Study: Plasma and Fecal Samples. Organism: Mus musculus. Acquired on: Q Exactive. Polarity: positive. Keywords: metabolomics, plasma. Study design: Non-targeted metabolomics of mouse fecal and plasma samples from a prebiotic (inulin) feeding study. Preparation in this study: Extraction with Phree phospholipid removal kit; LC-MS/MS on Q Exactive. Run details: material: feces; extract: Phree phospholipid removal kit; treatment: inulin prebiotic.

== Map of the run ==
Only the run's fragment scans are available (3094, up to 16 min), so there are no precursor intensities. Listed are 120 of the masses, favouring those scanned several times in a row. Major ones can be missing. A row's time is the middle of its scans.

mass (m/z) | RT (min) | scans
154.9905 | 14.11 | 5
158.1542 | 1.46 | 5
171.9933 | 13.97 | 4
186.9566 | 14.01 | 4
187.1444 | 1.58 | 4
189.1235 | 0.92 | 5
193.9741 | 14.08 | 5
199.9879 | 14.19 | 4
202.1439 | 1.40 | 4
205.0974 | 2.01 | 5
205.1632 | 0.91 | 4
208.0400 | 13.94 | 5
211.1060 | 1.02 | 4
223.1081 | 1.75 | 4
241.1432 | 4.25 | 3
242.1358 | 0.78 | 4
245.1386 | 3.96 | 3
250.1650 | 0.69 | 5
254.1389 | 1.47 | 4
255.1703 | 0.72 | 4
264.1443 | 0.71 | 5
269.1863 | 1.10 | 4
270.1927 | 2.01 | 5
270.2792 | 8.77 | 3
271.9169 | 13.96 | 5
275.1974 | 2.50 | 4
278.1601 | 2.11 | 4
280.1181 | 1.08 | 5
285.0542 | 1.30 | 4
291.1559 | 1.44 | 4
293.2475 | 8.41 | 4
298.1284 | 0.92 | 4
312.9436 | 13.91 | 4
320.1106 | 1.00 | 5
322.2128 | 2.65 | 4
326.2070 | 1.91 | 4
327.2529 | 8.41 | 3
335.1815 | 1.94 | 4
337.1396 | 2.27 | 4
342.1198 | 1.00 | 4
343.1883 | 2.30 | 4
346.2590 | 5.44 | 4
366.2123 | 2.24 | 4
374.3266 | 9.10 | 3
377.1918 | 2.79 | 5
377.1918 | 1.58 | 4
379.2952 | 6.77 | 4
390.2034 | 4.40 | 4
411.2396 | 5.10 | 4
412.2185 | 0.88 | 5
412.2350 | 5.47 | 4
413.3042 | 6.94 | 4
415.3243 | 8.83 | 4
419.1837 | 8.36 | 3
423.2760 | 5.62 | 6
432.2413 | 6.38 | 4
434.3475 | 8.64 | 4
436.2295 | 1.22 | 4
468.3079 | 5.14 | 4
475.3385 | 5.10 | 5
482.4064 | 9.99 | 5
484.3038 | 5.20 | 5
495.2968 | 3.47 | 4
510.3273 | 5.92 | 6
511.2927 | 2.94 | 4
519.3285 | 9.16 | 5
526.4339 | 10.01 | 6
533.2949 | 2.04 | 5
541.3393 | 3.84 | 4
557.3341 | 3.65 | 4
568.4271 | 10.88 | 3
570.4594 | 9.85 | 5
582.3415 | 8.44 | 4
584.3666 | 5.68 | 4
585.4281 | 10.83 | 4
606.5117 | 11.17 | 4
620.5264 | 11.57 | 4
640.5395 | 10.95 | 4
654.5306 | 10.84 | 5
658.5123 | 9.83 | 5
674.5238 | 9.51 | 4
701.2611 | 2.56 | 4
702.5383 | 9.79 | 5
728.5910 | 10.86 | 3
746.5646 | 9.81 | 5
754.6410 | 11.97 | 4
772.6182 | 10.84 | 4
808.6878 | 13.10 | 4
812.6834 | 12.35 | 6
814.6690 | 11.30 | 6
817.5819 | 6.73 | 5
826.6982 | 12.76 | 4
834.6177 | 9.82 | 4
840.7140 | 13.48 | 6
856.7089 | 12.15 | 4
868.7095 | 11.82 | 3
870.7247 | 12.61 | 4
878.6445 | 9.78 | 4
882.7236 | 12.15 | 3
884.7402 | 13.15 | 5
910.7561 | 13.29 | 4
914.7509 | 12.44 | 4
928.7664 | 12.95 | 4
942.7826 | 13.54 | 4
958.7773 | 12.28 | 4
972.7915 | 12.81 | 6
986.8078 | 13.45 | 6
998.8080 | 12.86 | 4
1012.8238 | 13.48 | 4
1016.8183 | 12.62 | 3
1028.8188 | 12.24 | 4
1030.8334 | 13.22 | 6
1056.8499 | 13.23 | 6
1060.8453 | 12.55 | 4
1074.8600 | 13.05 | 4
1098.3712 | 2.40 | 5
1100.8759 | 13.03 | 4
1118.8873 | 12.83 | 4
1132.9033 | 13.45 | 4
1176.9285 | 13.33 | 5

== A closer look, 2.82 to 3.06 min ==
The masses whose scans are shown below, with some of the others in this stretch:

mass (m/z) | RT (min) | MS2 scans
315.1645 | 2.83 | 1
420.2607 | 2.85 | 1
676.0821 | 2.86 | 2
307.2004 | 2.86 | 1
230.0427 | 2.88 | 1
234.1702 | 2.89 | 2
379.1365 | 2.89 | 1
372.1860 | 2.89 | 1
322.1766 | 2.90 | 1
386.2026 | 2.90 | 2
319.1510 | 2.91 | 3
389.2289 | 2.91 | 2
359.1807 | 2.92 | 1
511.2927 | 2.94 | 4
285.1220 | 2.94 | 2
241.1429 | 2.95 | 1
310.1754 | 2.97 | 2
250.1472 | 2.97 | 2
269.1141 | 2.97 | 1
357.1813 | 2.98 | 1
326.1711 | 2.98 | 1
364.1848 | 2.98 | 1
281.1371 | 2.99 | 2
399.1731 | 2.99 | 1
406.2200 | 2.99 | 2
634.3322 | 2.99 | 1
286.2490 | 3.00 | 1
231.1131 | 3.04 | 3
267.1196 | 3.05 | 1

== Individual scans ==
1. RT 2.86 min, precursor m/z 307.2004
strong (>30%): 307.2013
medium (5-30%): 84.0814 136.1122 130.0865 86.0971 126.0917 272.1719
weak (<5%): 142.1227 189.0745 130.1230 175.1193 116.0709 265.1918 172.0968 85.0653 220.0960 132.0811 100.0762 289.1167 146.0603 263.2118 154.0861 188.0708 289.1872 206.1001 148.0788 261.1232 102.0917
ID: Ion C17H27N2O3+, likely [M+H]+ of C17H26N2O3; structure open. Estimated probability 0.94.
Candidates for C17H26N2O3 [M+H]+, with the chance of each: 0.19 CC(=O)NC(CCCCNCCCc1ccccc1)C(=O)O (in silico) | 0.81 other
Fragment ions: m/z 84.0814 C5H10N+ | m/z 85.0653 C5H9O+ | m/z 86.0971 C5H12N+ | m/z 100.0762 C5H10NO+ | m/z 102.0917 C5H12NO+ | m/z 116.0709 C5H10NO2+ | m/z 126.0917 C7H12NO+ | m/z 130.0865 C6H12NO2+ | m/z 130.1230 C7H16NO+ | m/z 132.0811 C9H10N+ | m/z 136.1122 C9H14N+ | m/z 142.1227 C8H16NO+ | m/z 146.0603 C9H8NO+ | m/z 154.0861 C8H12NO2+ | m/z 172.0968 C8H14NO3+ | m/z 263.2118 C16H27N2O+ loss of CO2 | m/z 265.1918 C15H25N2O2+ loss of C2H2O | m/z 307.2013 C17H27N2O3+ (precursor)

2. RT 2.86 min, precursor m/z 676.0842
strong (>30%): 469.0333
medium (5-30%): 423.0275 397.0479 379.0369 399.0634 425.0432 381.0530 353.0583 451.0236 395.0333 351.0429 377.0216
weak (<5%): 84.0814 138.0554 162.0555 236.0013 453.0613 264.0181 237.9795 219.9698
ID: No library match. Candidate ion formulas, none certain: C21H26NO24+, score 0.62.

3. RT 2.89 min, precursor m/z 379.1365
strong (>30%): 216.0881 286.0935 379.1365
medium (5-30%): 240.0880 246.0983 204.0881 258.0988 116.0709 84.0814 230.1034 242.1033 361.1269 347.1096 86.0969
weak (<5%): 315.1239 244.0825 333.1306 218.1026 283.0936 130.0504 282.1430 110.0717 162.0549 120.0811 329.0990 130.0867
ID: Ion C15H19N6O6+, likely [M+H]+ of C15H18N6O6; structure open. Estimated probability 0.90.
Candidates for C15H18N6O6 [M+H]+, with the chance of each: 0.22 COC(=O)NC(C(=O)O)C(O)Cc1c(C)nc2n(C)c3nc[nH]c3c(=O)n12 (in silico) | 0.78 other
Fragment ions: m/z 84.0814 C5H10N+ | m/z 86.0969 C5H12N+ | m/z 116.0709 C5H10NO2+ | m/z 204.0881 C9H10N5O+ | m/z 216.0881 C10H10N5O+ | m/z 286.0935 C13H12N5O3+ loss of C2H7NO3 | m/z 347.1096 C14H15N6O5+ loss of CH4O | m/z 361.1269 C15H17N6O5+ loss of H2O | m/z 379.1365 C15H19N6O6+ (precursor)

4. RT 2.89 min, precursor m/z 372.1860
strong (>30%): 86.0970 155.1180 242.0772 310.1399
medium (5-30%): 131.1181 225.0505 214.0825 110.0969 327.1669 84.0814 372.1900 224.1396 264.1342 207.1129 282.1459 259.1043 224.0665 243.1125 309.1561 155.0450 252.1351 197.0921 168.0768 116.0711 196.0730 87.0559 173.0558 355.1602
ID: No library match. Formula: undetermined. Fragments with one fitting formula: 173.0558 C6H9N2O4+, 168.0768 C7H10N3O2+, 155.1180 C8H15N2O+, 155.0450 C6H7N2O3+, 131.1181 C6H15N2O+, 116.0711 C5H10NO2+, 110.0969 C7H12N+, 87.0559 C3H7N2O+, 86.0970 C5H12N+, 84.0814 C5H10N+.

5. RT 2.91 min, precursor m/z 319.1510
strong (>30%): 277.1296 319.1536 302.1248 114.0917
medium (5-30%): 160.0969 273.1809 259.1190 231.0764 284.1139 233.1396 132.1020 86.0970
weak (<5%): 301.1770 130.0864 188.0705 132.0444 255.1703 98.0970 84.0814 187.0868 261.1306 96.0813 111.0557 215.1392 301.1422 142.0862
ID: Ion formula probably C14H19N6O3+. Estimated probability 0.77.
Fragment ions: m/z 86.0970 C5H12N+ | m/z 114.0917 C6H12NO+ | m/z 130.0864 C6H12NO2+ | m/z 132.1020 C6H14NO2+ | m/z 160.0969 C7H14NO3+ | m/z 231.0764 C12H11N2O3+ loss of C2H8N4 | m/z 233.1396 C12H17N4O+ loss of C2H2N2O2 | m/z 259.1190 C13H15N4O2+ loss of CH4N2O | m/z 277.1296 C13H17N4O3+ loss of CH2N2 | m/z 284.1139 C14H14N5O2+ loss of H2O + NH3 | m/z 302.1248 C14H16N5O3+ loss of NH3 | m/z 319.1536 C14H19N6O3+ (precursor)

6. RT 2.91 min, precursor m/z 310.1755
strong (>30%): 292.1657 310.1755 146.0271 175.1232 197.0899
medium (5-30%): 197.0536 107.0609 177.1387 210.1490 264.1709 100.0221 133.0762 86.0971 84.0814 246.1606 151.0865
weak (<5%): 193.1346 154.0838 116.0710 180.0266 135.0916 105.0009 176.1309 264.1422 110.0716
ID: Ion formula probably C15H24N3O4+. Estimated probability 0.78.
Fragment ions: m/z 84.0814 C5H10N+ | m/z 86.0971 C5H12N+ | m/z 107.0609 C6H7N2+ | m/z 133.0762 C8H9N2+ | m/z 151.0865 C8H11N2O+ | m/z 175.1232 C11H15N2+ | m/z 177.1387 C11H17N2+ | m/z 193.1346 C11H17N2O+ | m/z 210.1490 C12H20NO2+ | m/z 246.1606 C14H20N3O+ loss of CH2O2 + H2O | m/z 264.1709 C14H22N3O2+ loss of CH2O2 | m/z 292.1657 C15H22N3O3+ loss of H2O | m/z 310.1755 C15H24N3O4+ (precursor)

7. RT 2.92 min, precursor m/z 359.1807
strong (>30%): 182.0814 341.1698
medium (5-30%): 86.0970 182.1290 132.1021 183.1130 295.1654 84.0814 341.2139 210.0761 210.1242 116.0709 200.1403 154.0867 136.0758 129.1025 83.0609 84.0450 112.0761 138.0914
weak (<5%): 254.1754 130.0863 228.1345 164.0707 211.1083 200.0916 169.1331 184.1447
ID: Ion formula probably C16H27N2O7+. Estimated probability 0.52.
Fragment ions: m/z 83.0609 C4H7N2+ | m/z 84.0450 C4H6NO+ | m/z 84.0814 C5H10N+ | m/z 86.0970 C5H12N+ | m/z 112.0761 C6H10NO+ | m/z 116.0709 C5H10NO2+ | m/z 129.1025 C6H13N2O+ | m/z 130.0863 C6H12NO2+ | m/z 132.1021 C6H14NO2+ | m/z 136.0758 C8H10NO+ | m/z 138.0914 C8H12NO+ | m/z 154.0867 C8H12NO2+ | m/z 164.0707 C9H10NO2+ | m/z 182.0814 C9H12NO3+ | m/z 183.1130 C9H15N2O2+ | m/z 210.0761 C10H12NO4+ | m/z 211.1083 C10H15N2O3+ | m/z 254.1754 C14H24NO3+ | m/z 295.1654 C15H23N2O4+ loss of CH2O2 + H2O | m/z 341.1698 C16H25N2O6+ loss of H2O

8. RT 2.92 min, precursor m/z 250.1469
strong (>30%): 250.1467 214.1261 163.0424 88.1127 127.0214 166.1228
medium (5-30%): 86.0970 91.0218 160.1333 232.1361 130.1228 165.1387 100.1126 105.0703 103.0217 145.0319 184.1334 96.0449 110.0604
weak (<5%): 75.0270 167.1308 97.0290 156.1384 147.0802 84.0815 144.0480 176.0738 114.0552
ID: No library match. Candidate ion formulas, none certain: C11H24NO3S+, score 0.88. Top candidate: [M+H]+ of C11H23NO3S. If C11H24NO3S+: fragments: 232.1361 C11H22NO2S+, 214.1261 C11H20NOS+, 184.1334 C10H18NO2+, 166.1228 C10H16NO+, 163.0424 C6H11O3S+, 160.1333 C8H18NO2+, 156.1384 C9H18NO+, 130.1228 C7H16NO+, 127.0214 C6H7OS+, 110.0604 C6H8NO+, 105.0703 C8H9+, 103.0217 C4H7OS+, 100.1126 C6H14N+, 97.0290 C5H5O2+, 96.0449 C5H6NO+, 91.0218 C3H7OS+, 88.1127 C5H14N+, 86.0970 C5H12N+, 75.0270 C3H7S+. Losses from the precursor: H2O to 232.1361, 2 H2O to 214.1261.

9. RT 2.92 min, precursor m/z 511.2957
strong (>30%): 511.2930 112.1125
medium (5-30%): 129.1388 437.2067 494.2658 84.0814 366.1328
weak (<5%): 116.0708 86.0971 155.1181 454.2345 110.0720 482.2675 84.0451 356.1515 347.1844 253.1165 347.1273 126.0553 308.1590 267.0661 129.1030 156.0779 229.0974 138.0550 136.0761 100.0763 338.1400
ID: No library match. Formula: undetermined. Fragments with one fitting formula: 155.1181 C8H15N2O+, 129.1388 C7H17N2+, 116.0708 C5H10NO2+, 112.1125 C7H14N+, 86.0971 C5H12N+, 84.0814 C5H10N+, 84.0451 C4H6NO+.

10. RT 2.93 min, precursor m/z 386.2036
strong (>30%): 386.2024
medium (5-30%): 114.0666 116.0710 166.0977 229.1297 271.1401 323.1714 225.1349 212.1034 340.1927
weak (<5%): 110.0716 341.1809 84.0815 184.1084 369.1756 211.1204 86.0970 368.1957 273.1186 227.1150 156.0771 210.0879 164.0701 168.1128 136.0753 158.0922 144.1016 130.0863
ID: Ion C16H28N5O6+, likely [M+H]+ of C16H27N5O6; structure open. Estimated probability 0.84. Likely class: Carboxylic acids and derivatives.
Fragment ions: m/z 84.0815 C5H10N+ | m/z 86.0970 C5H12N+ | m/z 110.0716 C5H8N3+ | m/z 114.0666 C4H8N3O+ | m/z 116.0710 C5H10NO2+ | m/z 130.0863 C6H12NO2+ | m/z 136.0753 C8H10NO+ | m/z 144.1016 C7H14NO2+ | m/z 156.0771 C6H10N3O2+ | m/z 158.0922 C6H12N3O2+ | m/z 164.0701 C9H10NO2+ | m/z 166.0977 C8H12N3O+ | m/z 168.1128 C8H14N3O+ | m/z 184.1084 C8H14N3O2+ | m/z 210.0879 C9H12N3O3+ | m/z 211.1204 C11H17NO3+• | m/z 212.1034 C9H14N3O3+ | m/z 225.1349 C10H17N4O2+ | m/z 227.1150 C9H15N4O3+ | m/z 229.1297 C9H17N4O3+ | m/z 271.1401 C11H19N4O4+ | m/z 273.1186 C10H17N4O5+ | m/z 323.1714 C15H23N4O4+ loss of CH5NO2 | m/z 386.2024 C16H28N5O6+ (precursor)

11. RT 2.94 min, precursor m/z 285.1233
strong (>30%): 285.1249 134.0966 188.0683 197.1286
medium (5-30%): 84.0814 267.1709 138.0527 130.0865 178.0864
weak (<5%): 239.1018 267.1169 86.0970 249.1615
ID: Ion formula probably C16H17N2O3+. This ion alone may not settle the call. Estimated probability 0.53.
Fragment ions: m/z 84.0814 C5H10N+ | m/z 130.0865 C6H12NO2+ | m/z 134.0966 C9H12N+ | m/z 178.0864 C10H12NO2+ | m/z 285.1249 C16H17N2O3+ (precursor)

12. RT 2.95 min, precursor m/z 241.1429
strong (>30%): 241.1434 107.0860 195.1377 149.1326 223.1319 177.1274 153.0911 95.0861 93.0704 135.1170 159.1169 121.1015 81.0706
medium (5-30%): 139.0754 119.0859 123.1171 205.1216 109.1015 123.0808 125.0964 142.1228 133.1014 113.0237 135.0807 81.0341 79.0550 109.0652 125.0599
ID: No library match. Formula: undetermined. Losses from the precursor: H2O to 223.1319, CH2O2 to 195.1377, CH2O2 + H2O to 177.1274, C6H10O4 to 95.0861. Fragments with one fitting formula: 149.1326 C11H17+, 135.1170 C10H15+, 135.0807 C9H11O+, 133.1014 C10H13+, 125.0964 C8H13O+, 125.0599 C7H9O2+, 123.1171 C9H15+, 123.0808 C8H11O+, 121.1015 C9H13+, 119.0859 C9H11+, 113.0237 C5H5O3+, 109.1015 C8H13+, 109.0652 C7H9O+, 107.0860 C8H11+, 95.0861 C7H11+, 93.0704 C7H9+, 81.0706 C6H9+, 81.0341 C5H5O+, 79.0550 C6H7+.

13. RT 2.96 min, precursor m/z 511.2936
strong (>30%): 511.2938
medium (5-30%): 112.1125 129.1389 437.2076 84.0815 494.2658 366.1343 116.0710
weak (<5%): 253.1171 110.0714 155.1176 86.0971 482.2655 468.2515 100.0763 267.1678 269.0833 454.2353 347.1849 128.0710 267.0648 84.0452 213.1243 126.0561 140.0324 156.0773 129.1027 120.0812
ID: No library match. Candidate ion formulas, none certain: C28H39N4O5+, score 0.16. Fragments with one fitting formula: 129.1389 C7H17N2+, 128.0710 C6H10NO2+, 116.0710 C5H10NO2+, 112.1125 C7H14N+, 110.0714 C5H8N3+, 100.0763 C5H10NO+, 86.0971 C5H12N+, 84.0815 C5H10N+, 84.0452 C4H6NO+.

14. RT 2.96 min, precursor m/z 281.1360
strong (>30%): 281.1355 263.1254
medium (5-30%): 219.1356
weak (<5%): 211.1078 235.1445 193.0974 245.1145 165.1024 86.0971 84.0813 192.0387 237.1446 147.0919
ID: Ion C13H22NaO5+, likely [M+Na]+ of C13H22O5; structure open. This ion alone may not settle the call. Estimated probability 0.92.
Fragment ions: m/z 219.1356 C12H20NaO2+ loss of CH2O3 | m/z 263.1254 C13H20NaO4+ loss of H2O | m/z 281.1355 C13H22NaO5+ (precursor)

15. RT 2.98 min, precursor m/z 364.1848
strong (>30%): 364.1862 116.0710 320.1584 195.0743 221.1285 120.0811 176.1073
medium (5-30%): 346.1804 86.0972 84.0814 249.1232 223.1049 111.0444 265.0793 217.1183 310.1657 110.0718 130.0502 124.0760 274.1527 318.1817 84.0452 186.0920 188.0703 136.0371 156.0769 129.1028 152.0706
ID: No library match. Formula: undetermined. Fragments with one fitting formula: 156.0769 C6H10N3O2+, 130.0502 C5H8NO3+, 129.1028 C6H13N2O+, 124.0760 C7H10NO+, 120.0811 C8H10N+, 116.0710 C5H10NO2+, 111.0444 C6H7O2+, 86.0972 C5H12N+, 84.0814 C5H10N+, 84.0452 C4H6NO+.

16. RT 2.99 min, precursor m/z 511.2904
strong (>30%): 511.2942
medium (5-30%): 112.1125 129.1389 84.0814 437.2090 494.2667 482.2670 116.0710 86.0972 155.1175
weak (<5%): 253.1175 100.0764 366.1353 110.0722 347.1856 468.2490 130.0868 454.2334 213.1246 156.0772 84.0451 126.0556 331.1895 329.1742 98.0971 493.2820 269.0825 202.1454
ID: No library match. Candidate ion formulas, none certain: C28H39N4O5+, score 0.46. Fragments with one fitting formula: 130.0868 C6H12NO2+, 129.1389 C7H17N2+, 126.0556 C6H8NO2+, 116.0710 C5H10NO2+, 112.1125 C7H14N+, 100.0764 C5H10NO+, 98.0971 C6H12N+, 86.0972 C5H12N+, 84.0814 C5H10N+, 84.0451 C4H6NO+.

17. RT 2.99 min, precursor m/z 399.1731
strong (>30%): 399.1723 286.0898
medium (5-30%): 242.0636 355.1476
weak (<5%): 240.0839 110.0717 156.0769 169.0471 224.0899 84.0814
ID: Ion C16H28N2NaO8+, likely [M+Na]+ of C16H28N2O8; structure open. This ion alone may not settle the call. Estimated probability 0.88.
Fragment ions: m/z 242.0636 C8H13NNaO6+ | m/z 286.0898 C10H17NNaO7+ | m/z 355.1476 C14H24N2NaO7+ loss of C2H4O | m/z 399.1723 C16H28N2NaO8+ (precursor)

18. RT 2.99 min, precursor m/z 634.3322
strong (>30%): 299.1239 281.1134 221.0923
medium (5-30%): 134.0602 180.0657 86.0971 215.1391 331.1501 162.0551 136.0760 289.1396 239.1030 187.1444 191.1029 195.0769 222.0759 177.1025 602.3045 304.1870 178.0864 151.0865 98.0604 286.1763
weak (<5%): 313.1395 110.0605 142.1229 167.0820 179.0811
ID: Ion formula probably C27H48N5O12+. Estimated probability 0.50.
Fragment ions: m/z 86.0971 C5H12N+ | m/z 98.0604 C5H8NO+ | m/z 110.0605 C6H8NO+ | m/z 134.0602 C8H8NO+ | m/z 136.0760 C8H10NO+ | m/z 142.1229 C8H16NO+ | m/z 151.0865 C8H11N2O+ | m/z 162.0551 C9H8NO2+ | m/z 167.0820 C8H11N2O2+ | m/z 177.1025 C10H13N2O+ | m/z 178.0864 C10H12NO2+ | m/z 179.0811 C9H11N2O2+ | m/z 180.0657 C9H10NO3+ | m/z 187.1444 C9H19N2O2+ | m/z 191.1029 C7H15N2O4+ | m/z 195.0769 C9H11N2O3+ | m/z 215.1391 C10H19N2O3+ | m/z 221.0923 C11H13N2O3+ | m/z 222.0759 C11H12NO4+ | m/z 239.1030 C11H15N2O4+ | m/z 281.1134 C13H17N2O5+ | m/z 286.1763 C13H24N3O4+ | m/z 289.1396 C12H21N2O6+ | m/z 299.1239 C13H19N2O6+ | m/z 304.1870 C13H26N3O5+ | m/z 313.1395 C14H21N2O6+ | m/z 602.3045 C26H44N5O11+ loss of CH4O

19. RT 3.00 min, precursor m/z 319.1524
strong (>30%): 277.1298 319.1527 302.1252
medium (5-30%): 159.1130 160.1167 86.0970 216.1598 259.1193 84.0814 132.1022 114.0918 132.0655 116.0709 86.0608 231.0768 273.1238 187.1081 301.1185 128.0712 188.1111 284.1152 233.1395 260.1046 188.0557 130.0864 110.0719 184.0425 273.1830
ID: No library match. Candidate ion formulas, none certain: C14H19N6O3+, score 0.43. Losses from the precursor: NH3 to 302.1252. Fragments with one fitting formula: 159.1130 C7H15N2O2+, 132.1022 C6H14NO2+, 132.0655 C5H10NO3+, 130.0864 C6H12NO2+, 128.0712 C6H10NO2+, 116.0709 C5H10NO2+, 114.0918 C6H12NO+, 86.0970 C5H12N+, 86.0608 C4H8NO+, 84.0814 C5H10N+.

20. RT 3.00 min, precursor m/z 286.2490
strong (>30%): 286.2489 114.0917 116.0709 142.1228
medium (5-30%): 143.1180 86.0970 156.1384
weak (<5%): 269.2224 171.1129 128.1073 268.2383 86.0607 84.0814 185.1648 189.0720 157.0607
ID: Composition C15H32N3O2+; not identified further. Estimated probability 0.96.
Fragment ions: m/z 86.0970 C5H12N+ | m/z 114.0917 C6H12NO+ | m/z 116.0709 C5H10NO2+ | m/z 128.1073 C7H14NO+ | m/z 142.1228 C8H16NO+ | m/z 143.1180 C7H15N2O+ | m/z 156.1384 C9H18NO+ | m/z 171.1129 C8H15N2O2+ | m/z 269.2224 C15H29N2O2+ loss of NH3 | m/z 286.2489 C15H32N3O2+ (precursor)

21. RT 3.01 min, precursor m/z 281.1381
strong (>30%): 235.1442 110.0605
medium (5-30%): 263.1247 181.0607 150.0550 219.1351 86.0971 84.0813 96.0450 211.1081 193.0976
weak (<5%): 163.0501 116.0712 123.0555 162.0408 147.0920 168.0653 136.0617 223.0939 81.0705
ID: Ion formula probably C15H21O5+. This spectrum alone may not be enough to confirm it.

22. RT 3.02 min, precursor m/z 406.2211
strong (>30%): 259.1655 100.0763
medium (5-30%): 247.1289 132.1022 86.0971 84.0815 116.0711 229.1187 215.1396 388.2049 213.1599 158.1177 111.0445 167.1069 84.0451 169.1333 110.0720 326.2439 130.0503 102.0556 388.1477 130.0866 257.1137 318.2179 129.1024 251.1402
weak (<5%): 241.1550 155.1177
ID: Ion C17H32N3O8+, likely [M+H]+ of C17H31N3O8; structure open. Estimated probability 0.90.
Fragment ions: m/z 84.0451 C4H6NO+ | m/z 84.0815 C5H10N+ | m/z 86.0971 C5H12N+ | m/z 100.0763 C5H10NO+ | m/z 102.0556 C4H8NO2+ | m/z 110.0720 C5H8N3+ | m/z 111.0445 C6H7O2+ | m/z 116.0711 C5H10NO2+ | m/z 129.1024 C6H13N2O+ | m/z 130.0503 C5H8NO3+ | m/z 130.0866 C6H12NO2+ | m/z 132.1022 C6H14NO2+ | m/z 155.1177 C8H15N2O+ | m/z 158.1177 C8H16NO2+ | m/z 167.1069 C10H15O2+ | m/z 169.1333 C9H17N2O+ | m/z 213.1599 C11H21N2O2+ | m/z 215.1396 C10H19N2O3+ | m/z 229.1187 C10H17N2O4+ | m/z 241.1550 C12H21N2O3+ | m/z 247.1289 C10H19N2O5+ | m/z 257.1137 C11H17N2O5+ | m/z 259.1655 C12H23N2O4+

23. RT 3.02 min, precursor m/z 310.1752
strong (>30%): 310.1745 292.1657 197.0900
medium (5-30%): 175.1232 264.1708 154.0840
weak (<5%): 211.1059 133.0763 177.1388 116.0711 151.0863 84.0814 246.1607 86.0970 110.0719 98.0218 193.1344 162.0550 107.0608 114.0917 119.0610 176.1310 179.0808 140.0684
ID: Ion C13H25N3NaO4+, likely [M+Na]+ of C13H25N3O4; structure open. Estimated probability 0.85.
Fragment ions: m/z 84.0814 C5H10N+ | m/z 86.0970 C5H12N+ | m/z 98.0218 C2H5NNaO2+ | m/z 110.0719 C5H8N3+ | m/z 116.0711 C5H10NO2+ | m/z 133.0763 C8H9N2+ | m/z 151.0863 C8H11N2O+ | m/z 154.0840 C6H13NNaO2+ | m/z 175.1232 C11H15N2+ | m/z 177.1388 C11H17N2+ | m/z 197.0900 C7H14N2NaO3+ | m/z 211.1059 C8H16N2NaO3+ loss of C5H9NO | m/z 310.1745 C13H25N3NaO4+ (precursor)

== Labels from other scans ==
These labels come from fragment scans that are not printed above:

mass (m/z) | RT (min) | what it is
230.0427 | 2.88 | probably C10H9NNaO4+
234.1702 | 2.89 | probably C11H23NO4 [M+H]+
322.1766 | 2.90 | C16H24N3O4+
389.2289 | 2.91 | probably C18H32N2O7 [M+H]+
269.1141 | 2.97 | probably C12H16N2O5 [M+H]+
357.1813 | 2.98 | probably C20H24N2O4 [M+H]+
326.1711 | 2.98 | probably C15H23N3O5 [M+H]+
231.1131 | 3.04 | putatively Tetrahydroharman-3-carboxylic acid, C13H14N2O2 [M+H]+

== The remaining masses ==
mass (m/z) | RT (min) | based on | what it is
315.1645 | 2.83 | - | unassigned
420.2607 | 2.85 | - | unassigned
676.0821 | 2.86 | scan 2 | unassigned
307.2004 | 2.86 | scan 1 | probably C17H26N2O3 [M+H]+
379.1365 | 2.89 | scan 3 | probably C15H18N6O6 [M+H]+
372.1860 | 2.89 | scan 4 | unassigned
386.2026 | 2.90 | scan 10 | probably C16H27N5O6 [M+H]+
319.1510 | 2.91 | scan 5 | tentatively C14H19N6O3+
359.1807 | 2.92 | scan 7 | tentatively C16H27N2O7+
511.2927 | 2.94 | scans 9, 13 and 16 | unassigned
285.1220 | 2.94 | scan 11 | tentatively C16H17N2O3+
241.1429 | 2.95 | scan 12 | unassigned
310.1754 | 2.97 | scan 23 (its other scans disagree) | probably C13H25N3O4 [M+Na]+
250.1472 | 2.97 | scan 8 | unassigned
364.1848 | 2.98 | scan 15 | unassigned
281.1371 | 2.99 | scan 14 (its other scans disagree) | probably C13H22O5 [M+Na]+
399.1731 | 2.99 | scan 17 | probably C16H28N2O8 [M+Na]+
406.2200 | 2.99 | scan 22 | probably C17H31N3O8 [M+H]+
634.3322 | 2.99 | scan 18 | tentatively C27H48N5O12+
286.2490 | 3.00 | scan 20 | C15H32N3O2+
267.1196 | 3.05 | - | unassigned